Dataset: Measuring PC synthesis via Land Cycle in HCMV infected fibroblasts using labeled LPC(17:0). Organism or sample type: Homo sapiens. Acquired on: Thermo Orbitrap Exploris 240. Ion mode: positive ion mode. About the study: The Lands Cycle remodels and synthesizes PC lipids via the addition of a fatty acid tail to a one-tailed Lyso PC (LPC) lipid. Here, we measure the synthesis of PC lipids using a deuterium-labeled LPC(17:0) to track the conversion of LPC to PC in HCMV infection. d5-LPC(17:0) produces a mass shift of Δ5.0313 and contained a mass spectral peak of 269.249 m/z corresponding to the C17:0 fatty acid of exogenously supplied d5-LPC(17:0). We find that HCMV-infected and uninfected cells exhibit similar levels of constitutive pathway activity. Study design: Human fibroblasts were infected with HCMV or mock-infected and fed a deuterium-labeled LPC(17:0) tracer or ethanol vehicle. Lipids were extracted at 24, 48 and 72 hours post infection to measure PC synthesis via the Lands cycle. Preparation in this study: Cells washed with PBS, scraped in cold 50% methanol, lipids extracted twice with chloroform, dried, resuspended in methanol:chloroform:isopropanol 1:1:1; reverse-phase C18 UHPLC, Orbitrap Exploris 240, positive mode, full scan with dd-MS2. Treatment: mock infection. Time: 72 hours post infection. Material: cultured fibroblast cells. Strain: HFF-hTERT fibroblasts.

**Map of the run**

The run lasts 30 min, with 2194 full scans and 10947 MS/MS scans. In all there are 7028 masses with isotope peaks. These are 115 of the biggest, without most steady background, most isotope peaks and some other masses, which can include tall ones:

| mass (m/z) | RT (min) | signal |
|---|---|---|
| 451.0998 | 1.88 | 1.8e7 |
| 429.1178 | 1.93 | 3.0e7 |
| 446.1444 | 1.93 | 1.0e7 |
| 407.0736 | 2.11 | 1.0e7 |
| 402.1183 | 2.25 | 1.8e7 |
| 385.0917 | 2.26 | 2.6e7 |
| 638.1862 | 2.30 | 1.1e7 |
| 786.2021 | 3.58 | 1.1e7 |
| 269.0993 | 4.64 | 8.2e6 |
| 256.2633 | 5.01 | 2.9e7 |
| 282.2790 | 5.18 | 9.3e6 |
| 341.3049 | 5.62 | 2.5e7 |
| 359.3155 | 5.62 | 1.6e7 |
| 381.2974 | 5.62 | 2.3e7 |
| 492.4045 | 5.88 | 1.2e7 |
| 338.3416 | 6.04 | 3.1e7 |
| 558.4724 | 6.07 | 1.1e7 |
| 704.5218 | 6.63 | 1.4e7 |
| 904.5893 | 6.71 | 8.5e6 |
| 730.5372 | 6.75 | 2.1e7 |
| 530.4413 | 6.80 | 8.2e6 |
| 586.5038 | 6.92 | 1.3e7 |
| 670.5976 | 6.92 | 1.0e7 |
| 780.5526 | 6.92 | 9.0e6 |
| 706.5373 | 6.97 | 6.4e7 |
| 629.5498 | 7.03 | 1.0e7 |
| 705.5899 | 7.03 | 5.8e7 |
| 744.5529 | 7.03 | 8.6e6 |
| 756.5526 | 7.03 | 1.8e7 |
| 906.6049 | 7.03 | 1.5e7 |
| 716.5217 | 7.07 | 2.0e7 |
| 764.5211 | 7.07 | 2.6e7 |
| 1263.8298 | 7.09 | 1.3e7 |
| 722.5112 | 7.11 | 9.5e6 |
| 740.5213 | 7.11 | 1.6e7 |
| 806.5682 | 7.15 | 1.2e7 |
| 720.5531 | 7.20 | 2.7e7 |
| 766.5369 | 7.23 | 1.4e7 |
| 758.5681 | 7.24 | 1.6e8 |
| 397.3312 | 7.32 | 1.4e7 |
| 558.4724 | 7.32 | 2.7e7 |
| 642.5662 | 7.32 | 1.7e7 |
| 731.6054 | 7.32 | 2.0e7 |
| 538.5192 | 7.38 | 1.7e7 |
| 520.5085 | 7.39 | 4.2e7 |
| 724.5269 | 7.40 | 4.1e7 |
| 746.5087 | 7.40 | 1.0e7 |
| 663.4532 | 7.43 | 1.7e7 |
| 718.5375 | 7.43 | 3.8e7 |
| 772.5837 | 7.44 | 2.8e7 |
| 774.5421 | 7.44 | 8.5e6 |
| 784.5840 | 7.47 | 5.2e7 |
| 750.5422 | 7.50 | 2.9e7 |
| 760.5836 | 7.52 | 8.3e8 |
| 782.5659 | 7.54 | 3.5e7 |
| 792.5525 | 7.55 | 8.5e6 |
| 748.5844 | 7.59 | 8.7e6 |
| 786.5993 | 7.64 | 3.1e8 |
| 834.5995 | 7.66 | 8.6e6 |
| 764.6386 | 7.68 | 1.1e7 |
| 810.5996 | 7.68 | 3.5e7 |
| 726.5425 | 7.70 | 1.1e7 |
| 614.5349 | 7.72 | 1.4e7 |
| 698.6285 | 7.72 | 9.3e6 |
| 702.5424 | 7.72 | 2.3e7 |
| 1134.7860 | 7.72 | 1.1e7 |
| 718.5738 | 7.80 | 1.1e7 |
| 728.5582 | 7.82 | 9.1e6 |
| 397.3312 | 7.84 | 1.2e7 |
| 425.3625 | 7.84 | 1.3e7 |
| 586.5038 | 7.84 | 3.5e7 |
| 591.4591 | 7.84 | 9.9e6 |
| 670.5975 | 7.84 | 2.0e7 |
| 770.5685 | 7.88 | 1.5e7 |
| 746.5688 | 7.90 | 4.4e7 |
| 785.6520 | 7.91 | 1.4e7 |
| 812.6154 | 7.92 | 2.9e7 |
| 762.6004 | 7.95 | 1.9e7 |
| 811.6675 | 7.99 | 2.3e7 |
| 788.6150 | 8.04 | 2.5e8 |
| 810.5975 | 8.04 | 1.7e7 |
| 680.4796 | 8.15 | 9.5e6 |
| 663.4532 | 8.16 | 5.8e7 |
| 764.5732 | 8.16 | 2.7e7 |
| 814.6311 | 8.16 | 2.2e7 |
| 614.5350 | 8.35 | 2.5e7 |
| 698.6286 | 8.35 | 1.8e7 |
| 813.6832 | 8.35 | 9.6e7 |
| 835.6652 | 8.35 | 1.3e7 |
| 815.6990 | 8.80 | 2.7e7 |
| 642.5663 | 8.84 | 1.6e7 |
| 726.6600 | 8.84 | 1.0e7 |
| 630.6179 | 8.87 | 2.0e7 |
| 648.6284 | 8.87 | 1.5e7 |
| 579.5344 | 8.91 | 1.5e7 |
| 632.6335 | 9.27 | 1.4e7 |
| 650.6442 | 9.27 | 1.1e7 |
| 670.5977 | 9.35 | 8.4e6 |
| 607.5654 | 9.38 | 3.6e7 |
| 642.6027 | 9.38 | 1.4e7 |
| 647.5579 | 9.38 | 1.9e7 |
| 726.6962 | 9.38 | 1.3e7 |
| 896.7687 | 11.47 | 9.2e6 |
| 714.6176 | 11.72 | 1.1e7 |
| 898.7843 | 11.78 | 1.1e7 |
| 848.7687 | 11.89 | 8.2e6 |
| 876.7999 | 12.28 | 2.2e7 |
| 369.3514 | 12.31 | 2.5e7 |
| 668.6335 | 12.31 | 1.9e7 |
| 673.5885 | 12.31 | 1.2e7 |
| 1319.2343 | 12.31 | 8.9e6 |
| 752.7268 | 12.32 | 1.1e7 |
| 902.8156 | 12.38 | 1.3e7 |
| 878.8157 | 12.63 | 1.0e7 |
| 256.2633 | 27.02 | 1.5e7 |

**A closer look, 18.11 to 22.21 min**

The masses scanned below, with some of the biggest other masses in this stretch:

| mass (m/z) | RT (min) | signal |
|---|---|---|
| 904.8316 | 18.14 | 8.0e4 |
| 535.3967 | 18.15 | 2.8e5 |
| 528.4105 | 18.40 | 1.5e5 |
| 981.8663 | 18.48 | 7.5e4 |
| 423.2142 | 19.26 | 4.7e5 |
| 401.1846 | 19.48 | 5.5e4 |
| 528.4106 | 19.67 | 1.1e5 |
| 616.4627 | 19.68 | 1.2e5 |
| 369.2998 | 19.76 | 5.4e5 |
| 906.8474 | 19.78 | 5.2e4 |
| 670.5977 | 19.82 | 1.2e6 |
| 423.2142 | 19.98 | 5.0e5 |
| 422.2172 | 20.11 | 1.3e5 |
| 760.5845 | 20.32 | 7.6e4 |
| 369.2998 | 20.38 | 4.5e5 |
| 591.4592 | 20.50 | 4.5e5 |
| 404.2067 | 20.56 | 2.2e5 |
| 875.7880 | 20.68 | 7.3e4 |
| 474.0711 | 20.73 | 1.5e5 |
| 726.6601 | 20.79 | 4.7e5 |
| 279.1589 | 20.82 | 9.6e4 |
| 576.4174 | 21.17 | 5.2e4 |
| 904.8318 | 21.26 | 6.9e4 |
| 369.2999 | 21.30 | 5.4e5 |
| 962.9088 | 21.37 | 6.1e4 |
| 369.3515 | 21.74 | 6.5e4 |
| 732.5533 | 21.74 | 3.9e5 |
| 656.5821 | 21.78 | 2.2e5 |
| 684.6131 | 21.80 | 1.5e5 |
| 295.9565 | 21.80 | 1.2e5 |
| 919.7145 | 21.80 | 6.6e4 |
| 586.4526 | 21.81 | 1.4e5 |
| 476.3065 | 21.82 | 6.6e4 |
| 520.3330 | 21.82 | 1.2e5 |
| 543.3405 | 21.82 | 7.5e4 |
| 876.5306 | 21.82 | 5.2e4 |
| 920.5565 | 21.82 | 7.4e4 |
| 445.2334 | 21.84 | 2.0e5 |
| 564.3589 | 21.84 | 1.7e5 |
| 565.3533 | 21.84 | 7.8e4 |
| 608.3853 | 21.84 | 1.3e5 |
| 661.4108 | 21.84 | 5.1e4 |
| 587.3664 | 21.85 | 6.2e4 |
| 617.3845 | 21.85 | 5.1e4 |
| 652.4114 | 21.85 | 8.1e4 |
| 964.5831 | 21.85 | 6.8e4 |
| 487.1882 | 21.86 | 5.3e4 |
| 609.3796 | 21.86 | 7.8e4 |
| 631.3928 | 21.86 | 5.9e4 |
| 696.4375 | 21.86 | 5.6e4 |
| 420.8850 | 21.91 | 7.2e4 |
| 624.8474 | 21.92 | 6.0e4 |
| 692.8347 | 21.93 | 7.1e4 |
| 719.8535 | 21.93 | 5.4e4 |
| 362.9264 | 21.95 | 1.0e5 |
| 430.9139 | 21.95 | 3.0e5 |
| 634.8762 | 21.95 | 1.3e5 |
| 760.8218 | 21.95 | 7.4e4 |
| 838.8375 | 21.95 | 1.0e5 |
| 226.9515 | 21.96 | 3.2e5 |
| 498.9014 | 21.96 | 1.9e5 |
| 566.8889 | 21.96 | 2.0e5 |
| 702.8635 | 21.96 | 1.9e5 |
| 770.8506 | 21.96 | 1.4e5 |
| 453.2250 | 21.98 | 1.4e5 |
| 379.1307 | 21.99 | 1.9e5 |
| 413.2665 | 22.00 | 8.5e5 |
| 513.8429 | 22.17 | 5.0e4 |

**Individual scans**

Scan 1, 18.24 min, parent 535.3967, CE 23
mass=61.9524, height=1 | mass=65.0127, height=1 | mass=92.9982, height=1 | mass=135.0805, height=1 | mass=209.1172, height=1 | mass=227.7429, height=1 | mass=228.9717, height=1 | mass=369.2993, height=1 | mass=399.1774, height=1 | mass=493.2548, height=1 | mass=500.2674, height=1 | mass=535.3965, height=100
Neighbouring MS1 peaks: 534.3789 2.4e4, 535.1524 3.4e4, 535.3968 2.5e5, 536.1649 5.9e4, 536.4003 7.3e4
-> Ion formula probably C30H56NaO6+. This ion alone may not settle the call.

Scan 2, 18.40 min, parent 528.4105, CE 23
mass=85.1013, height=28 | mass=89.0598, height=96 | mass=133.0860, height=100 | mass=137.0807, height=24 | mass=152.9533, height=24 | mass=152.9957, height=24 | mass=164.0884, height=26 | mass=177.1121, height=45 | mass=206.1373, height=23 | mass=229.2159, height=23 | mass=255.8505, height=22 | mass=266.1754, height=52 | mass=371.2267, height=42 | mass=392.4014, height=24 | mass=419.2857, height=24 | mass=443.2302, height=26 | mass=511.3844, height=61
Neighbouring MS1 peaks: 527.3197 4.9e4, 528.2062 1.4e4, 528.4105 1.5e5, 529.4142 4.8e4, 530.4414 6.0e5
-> Composition C26H58NO9+; not identified further. Estimated probability 0.98. Likely class: Organooxygen compounds.
Fragment ions:
511.3844 = C26H55O9+
371.2267 = C16H35O9+
266.1754 = C15H24NO3+
229.2159 = C14H29O2+
177.1121 = C8H17O4+
137.0807 = C5H13O4+
133.0860 = C6H13O3+
89.0598 = C4H9O2+
85.1013 = C6H13+

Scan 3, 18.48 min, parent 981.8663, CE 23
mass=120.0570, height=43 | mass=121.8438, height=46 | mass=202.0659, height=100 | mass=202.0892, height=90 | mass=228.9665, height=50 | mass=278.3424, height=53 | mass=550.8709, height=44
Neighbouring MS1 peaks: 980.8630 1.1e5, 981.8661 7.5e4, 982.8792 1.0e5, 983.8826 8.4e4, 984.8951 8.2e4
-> Ion formula probably C63H114NO6+. The selected precursor is its M+1 isotope peak.

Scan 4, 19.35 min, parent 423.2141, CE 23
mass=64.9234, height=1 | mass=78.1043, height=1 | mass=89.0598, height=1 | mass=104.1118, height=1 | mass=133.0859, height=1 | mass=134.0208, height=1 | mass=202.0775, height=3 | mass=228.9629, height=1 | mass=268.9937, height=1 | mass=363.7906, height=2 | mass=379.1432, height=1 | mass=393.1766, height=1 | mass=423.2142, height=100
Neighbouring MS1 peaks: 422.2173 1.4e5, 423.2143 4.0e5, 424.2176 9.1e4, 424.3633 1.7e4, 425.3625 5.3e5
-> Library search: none. No formula scored well.

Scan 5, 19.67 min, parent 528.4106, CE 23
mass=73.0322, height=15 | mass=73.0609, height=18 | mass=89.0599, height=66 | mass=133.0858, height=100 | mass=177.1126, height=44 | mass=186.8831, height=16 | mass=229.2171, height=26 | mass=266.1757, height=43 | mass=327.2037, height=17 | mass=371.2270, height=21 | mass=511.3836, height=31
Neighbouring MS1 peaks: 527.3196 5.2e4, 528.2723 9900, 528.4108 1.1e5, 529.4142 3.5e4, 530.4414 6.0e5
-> Composition C26H58NO9+; not identified further. Estimated probability 0.98. Likely class: Organooxygen compounds.
Fragment ions:
511.3836 = C26H55O9+
371.2270 = C16H35O9+
266.1757 = C15H24NO3+
229.2171 = C14H29O2+
177.1126 = C8H17O4+
133.0858 = C6H13O3+
89.0599 = C4H9O2+

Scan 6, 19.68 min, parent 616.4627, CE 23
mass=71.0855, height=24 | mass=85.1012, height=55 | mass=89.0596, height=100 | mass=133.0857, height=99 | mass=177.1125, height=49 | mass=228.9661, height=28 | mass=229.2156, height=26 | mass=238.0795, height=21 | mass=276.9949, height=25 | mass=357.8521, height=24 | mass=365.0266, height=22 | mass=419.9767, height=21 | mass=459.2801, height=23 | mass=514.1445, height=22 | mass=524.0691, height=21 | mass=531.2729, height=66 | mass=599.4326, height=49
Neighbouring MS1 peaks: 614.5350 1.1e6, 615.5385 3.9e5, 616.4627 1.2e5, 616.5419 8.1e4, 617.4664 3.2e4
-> Ion C30H66NO11+, likely [M+NH4]+ of C30H62O11; structure open. A better scan would help confirm this. Estimated probability 0.91.
Fragment ions:
459.2801 = C20H43O11+
229.2156 = C14H29O2+
177.1125 = C8H17O4+
133.0857 = C6H13O3+
89.0596 = C4H9O2+
85.1012 = C6H13+
71.0855 = C5H11+
Ranked candidates for C30H62O11 [M+NH4]+:
CCCCCCCCCCOCCOCCOCCOCCOCCOCCOCCOCCOCCOCCO, p=0.42
CCCCCCCCCCC(O)COCCOCCOCCOCCOCCOCCOCCOCCOCCO, p=0.04
none of these, p=0.54

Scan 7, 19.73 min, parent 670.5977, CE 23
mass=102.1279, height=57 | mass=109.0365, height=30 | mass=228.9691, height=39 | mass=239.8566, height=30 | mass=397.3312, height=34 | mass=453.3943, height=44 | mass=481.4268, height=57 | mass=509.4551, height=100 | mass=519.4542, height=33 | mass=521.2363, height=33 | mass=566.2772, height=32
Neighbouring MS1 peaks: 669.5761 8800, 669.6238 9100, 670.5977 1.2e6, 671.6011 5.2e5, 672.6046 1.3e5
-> Composition C40H80NO6+; not identified further. Estimated probability 0.99. Likely class: Glycerolipids.
Fragment ions:
509.4551 = C32H61O4+
453.3943 = C28H53O4+
397.3312 = C24H45O4+

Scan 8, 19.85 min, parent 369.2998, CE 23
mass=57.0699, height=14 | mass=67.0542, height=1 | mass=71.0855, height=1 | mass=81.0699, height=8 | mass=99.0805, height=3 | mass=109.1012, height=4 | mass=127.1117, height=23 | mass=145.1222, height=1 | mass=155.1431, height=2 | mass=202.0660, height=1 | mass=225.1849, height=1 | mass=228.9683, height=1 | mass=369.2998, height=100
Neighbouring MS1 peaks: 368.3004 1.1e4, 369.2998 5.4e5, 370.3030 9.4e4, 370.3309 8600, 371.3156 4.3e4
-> Ion formula probably C22H41O4+.
Fragment ions:
369.2998 = C22H41O4+ precursor
225.1849 = C14H25O2+
155.1431 = C10H19O+
127.1117 = C8H15O+
109.1012 = C8H13+
99.0805 = C6H11O+
81.0699 = C6H9+
71.0855 = C5H11+
67.0542 = C5H7+
57.0699 = C4H9+

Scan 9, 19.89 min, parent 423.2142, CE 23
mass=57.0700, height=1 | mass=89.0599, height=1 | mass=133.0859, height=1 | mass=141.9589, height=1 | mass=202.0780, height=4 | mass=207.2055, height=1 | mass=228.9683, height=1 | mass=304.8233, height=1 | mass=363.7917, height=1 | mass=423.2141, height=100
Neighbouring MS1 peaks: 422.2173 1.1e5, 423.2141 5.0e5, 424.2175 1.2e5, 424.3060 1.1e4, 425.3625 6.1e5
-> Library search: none. No formula scored well.

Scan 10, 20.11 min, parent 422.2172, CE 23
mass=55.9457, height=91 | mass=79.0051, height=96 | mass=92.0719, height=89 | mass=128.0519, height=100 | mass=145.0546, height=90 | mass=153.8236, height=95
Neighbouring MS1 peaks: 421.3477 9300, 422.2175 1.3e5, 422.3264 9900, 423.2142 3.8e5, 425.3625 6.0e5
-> Ion formula probably C22H32NO7+. A better scan would help confirm this. Much of the strong signal is not assigned to this ion.

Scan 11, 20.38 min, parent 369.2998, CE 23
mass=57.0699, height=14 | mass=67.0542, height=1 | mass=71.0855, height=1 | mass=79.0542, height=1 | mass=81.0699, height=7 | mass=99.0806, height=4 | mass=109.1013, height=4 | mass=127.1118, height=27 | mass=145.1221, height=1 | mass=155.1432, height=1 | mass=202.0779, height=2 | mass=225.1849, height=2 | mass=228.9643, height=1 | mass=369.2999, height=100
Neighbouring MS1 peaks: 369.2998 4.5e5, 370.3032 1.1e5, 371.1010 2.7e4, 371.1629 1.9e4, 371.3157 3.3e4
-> Ion formula probably C22H41O4+.
Fragment ions:
369.2999 = C22H41O4+ precursor
225.1849 = C14H25O2+
155.1432 = C10H19O+
127.1118 = C8H15O+
109.1013 = C8H13+
99.0806 = C6H11O+
81.0699 = C6H9+
71.0855 = C5H11+
57.0699 = C4H9+

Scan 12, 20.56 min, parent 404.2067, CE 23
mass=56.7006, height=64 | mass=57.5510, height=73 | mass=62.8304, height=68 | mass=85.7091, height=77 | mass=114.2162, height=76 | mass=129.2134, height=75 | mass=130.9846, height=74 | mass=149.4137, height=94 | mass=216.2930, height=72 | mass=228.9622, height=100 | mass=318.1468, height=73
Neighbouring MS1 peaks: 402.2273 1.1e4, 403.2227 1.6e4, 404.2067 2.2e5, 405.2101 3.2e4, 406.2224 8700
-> Ion formula probably C22H30NO6+. A better scan would help confirm this. Much of the strong signal is not assigned to this ion.

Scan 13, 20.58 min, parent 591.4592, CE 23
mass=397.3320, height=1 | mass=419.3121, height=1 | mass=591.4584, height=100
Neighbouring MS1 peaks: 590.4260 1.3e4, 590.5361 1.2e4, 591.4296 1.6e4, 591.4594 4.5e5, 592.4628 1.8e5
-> Ion formula probably C34H64NaO6+.
Fragment ions:
591.4584 = C34H64NaO6+ precursor
419.3121 = C24H44NaO4+
397.3320 = C24H45O4+

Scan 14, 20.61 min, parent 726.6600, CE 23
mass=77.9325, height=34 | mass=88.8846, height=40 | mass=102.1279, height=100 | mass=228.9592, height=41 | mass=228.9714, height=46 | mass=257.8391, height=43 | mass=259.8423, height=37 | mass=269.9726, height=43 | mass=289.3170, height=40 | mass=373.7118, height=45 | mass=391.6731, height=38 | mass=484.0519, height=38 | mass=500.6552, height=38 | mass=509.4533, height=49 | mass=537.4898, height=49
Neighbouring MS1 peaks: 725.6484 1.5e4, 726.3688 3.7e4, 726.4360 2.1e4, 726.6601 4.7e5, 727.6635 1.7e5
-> Ion formula probably C44H88NO6+.

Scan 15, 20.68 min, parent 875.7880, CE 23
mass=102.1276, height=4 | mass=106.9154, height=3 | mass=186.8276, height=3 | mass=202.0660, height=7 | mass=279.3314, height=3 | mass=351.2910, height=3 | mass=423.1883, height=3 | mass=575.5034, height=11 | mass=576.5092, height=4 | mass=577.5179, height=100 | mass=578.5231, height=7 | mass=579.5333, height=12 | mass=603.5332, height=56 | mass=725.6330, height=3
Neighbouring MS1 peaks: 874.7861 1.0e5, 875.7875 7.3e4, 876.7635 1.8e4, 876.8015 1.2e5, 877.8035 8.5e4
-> Ion formula probably C55H104NO6+.

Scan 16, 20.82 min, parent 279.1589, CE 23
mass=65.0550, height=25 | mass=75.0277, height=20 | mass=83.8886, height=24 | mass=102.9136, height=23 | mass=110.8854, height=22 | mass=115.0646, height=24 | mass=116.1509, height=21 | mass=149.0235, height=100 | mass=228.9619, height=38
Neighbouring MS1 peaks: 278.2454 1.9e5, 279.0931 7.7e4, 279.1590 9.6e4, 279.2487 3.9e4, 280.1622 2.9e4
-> Composition C16H23O4+; not identified further. The spectrum may be mixed.

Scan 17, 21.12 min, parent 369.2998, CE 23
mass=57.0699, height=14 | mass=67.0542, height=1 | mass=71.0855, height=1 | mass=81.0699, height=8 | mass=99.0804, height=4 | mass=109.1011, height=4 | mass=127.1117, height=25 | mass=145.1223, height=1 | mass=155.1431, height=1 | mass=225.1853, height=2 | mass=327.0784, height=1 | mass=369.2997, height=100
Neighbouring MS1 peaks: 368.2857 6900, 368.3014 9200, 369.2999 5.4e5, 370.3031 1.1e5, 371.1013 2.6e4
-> Ion formula probably C22H41O4+.
Fragment ions:
369.2997 = C22H41O4+ precursor
225.1853 = C14H25O2+
155.1431 = C10H19O+
127.1117 = C8H15O+
109.1011 = C8H13+
99.0804 = C6H11O+
81.0699 = C6H9+
71.0855 = C5H11+
57.0699 = C4H9+

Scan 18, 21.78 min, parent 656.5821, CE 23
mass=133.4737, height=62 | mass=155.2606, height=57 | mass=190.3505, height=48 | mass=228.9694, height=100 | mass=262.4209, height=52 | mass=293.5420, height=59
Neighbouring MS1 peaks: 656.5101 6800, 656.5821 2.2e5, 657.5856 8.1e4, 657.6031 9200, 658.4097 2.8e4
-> Ion formula probably C39H78NO6+. A better scan would help confirm this. Much of the strong signal is not assigned to this ion.

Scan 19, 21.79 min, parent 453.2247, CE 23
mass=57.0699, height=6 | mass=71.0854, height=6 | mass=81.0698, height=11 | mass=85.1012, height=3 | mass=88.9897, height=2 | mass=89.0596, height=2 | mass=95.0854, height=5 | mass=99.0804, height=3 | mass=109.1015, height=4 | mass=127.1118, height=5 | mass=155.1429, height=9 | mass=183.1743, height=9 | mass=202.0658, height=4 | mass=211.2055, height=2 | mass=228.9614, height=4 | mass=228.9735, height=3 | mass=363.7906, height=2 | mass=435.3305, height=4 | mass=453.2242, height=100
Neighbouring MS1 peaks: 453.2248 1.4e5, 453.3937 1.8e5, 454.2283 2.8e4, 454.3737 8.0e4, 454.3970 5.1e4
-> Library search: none. No formula scored well. The spectrum may be mixed.

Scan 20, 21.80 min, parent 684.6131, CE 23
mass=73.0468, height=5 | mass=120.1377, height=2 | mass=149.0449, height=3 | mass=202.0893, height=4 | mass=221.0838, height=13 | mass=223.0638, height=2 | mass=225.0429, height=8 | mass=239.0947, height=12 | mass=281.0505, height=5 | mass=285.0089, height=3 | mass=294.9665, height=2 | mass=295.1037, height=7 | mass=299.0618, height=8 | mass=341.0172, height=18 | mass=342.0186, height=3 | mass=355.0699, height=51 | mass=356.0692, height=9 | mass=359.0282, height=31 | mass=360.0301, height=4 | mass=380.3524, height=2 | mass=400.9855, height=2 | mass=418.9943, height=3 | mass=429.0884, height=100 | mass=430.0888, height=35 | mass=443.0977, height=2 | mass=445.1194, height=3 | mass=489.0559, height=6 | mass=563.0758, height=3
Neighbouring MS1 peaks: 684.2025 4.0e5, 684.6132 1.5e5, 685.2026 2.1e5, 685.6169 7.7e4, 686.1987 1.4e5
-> Reads as siloxane background ion. Estimated probability 0.95. The spectrum may be mixed.

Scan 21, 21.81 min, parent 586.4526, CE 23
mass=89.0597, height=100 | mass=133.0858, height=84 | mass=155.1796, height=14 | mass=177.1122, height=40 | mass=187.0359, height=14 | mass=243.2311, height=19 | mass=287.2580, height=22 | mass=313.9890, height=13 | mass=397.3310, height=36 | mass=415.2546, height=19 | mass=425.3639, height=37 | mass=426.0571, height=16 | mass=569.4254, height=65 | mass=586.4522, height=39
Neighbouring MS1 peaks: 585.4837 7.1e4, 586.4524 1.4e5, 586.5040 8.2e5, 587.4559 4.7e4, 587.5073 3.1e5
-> Ion C29H64NO10+, likely [M+NH4]+ of C29H60O10; structure open. Estimated probability 0.95.
Fragment ions:
586.4522 = C29H64NO10+ precursor
569.4254 = C29H61O10+
415.2546 = C18H39O10+
287.2580 = C17H35O3+
243.2311 = C15H31O2+
177.1122 = C8H17O4+
155.1796 = C11H23+
133.0858 = C6H13O3+
89.0597 = C4H9O2+
Ranked candidates for C29H60O10 [M+NH4]+:
CCCCCCCCCCCOCCOCCOCCOCCOCCOCCOCCOCCOCCO, p=0.52
none of these, p=0.48

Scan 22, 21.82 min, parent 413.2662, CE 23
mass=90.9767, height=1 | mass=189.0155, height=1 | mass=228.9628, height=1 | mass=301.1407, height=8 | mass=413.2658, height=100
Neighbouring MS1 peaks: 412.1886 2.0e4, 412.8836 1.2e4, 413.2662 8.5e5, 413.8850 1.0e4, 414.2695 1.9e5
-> [M+Na]+ of C24H38O4; a weak lead is Diisooctyl phthalate, CC(C)CCCCCOC(=O)c1ccccc1C(=O)OCCCCCC(C)C or something close to it. Estimated probability 0.62.
Fragment ions:
413.2658 = C24H38NaO4+ precursor
301.1407 = C16H22NaO4+
189.0155 = C8H6NaO4+

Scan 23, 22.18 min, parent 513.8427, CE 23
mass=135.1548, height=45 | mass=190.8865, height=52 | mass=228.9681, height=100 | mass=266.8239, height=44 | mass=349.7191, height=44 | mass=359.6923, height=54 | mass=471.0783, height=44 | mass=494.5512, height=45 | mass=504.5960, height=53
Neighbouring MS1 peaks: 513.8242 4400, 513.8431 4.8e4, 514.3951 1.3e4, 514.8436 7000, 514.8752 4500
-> Reads as inorganic or metal-containing ion. Estimated probability 0.65.

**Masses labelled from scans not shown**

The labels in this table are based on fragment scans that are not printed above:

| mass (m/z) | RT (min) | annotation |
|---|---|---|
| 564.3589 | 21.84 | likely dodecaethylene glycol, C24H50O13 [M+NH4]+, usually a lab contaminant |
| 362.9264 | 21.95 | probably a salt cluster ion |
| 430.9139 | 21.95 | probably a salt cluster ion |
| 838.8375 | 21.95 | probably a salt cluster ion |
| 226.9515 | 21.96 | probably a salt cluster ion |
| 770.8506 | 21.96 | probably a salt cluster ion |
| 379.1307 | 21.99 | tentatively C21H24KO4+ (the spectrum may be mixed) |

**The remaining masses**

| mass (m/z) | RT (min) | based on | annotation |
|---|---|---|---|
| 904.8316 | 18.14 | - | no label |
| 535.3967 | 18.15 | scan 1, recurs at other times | tentatively C30H56NaO6+ (perhaps background, or a peak's tail) |
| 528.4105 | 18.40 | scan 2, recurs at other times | C26H58NO9+ (perhaps background, or a peak's tail) |
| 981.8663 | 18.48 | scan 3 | perhaps an isotope peak of C63H114NO6+ |
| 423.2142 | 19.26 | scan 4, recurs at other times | no label (perhaps background, or a peak's tail) |
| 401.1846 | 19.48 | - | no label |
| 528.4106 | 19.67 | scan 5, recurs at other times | C26H58NO9+ (perhaps background, or a peak's tail) |
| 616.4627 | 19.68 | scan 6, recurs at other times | probably C30H62O11 [M+NH4]+ (perhaps background, or a peak's tail) |
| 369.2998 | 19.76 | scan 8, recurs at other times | tentatively C22H41O4+ (perhaps background, or a peak's tail) |
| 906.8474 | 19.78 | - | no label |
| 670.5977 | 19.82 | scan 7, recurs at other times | C40H80NO6+ (perhaps background, or a peak's tail) |
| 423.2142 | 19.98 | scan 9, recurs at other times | no label (perhaps background, or a peak's tail) |
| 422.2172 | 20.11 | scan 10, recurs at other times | tentatively C22H32NO7+ (the spectrum may be mixed) (perhaps background, or a peak's tail) |
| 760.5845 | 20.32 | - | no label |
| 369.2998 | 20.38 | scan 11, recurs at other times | tentatively C22H41O4+ (perhaps background, or a peak's tail) |
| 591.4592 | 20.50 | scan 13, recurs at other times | tentatively C34H64NaO6+ (perhaps background, or a peak's tail) |
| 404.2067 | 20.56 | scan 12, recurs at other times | tentatively C22H30NO6+ (the spectrum may be mixed) (perhaps background, or a peak's tail) |
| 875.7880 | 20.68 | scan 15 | perhaps an isotope peak of C55H104NO6+ |
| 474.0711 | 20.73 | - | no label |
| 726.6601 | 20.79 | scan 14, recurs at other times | tentatively C44H88NO6+ (perhaps background, or a peak's tail) |
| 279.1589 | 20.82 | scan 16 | probably C16H23O4+ (the spectrum may be mixed) |
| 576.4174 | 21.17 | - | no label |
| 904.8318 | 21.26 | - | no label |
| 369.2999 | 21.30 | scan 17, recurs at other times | tentatively C22H41O4+ (perhaps background, or a peak's tail) |
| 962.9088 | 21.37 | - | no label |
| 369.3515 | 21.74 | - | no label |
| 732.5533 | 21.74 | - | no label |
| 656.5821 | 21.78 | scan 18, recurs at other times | tentatively C39H78NO6+ (the spectrum may be mixed) (perhaps background, or a peak's tail) |
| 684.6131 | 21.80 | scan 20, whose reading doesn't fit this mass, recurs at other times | no label (perhaps background, or a peak's tail) |
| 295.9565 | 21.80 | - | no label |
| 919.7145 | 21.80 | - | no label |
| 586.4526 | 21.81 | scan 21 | probably C29H60O10 [M+NH4]+ |
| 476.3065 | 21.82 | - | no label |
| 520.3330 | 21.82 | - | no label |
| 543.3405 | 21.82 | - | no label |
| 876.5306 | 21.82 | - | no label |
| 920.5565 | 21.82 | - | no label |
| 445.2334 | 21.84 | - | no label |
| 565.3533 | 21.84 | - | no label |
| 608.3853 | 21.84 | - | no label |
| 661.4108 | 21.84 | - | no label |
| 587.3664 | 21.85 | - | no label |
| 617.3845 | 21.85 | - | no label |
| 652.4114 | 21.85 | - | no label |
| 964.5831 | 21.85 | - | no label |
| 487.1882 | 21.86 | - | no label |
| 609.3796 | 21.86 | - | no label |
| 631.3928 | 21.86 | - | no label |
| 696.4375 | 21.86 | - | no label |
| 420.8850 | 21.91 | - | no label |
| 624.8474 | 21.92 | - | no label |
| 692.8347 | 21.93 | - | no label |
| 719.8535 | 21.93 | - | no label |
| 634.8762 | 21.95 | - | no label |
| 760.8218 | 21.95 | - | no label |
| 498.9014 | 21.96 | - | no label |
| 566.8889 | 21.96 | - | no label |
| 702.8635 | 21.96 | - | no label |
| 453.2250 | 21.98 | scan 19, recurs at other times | no label (perhaps background, or a peak's tail) |
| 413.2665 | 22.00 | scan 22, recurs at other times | tentatively Diisooctyl phthalate or an isomer, C24H38O4 [M+Na]+, usually a lab contaminant (perhaps background, or a peak's tail) |
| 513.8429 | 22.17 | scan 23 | probably an inorganic or metal-containing ion |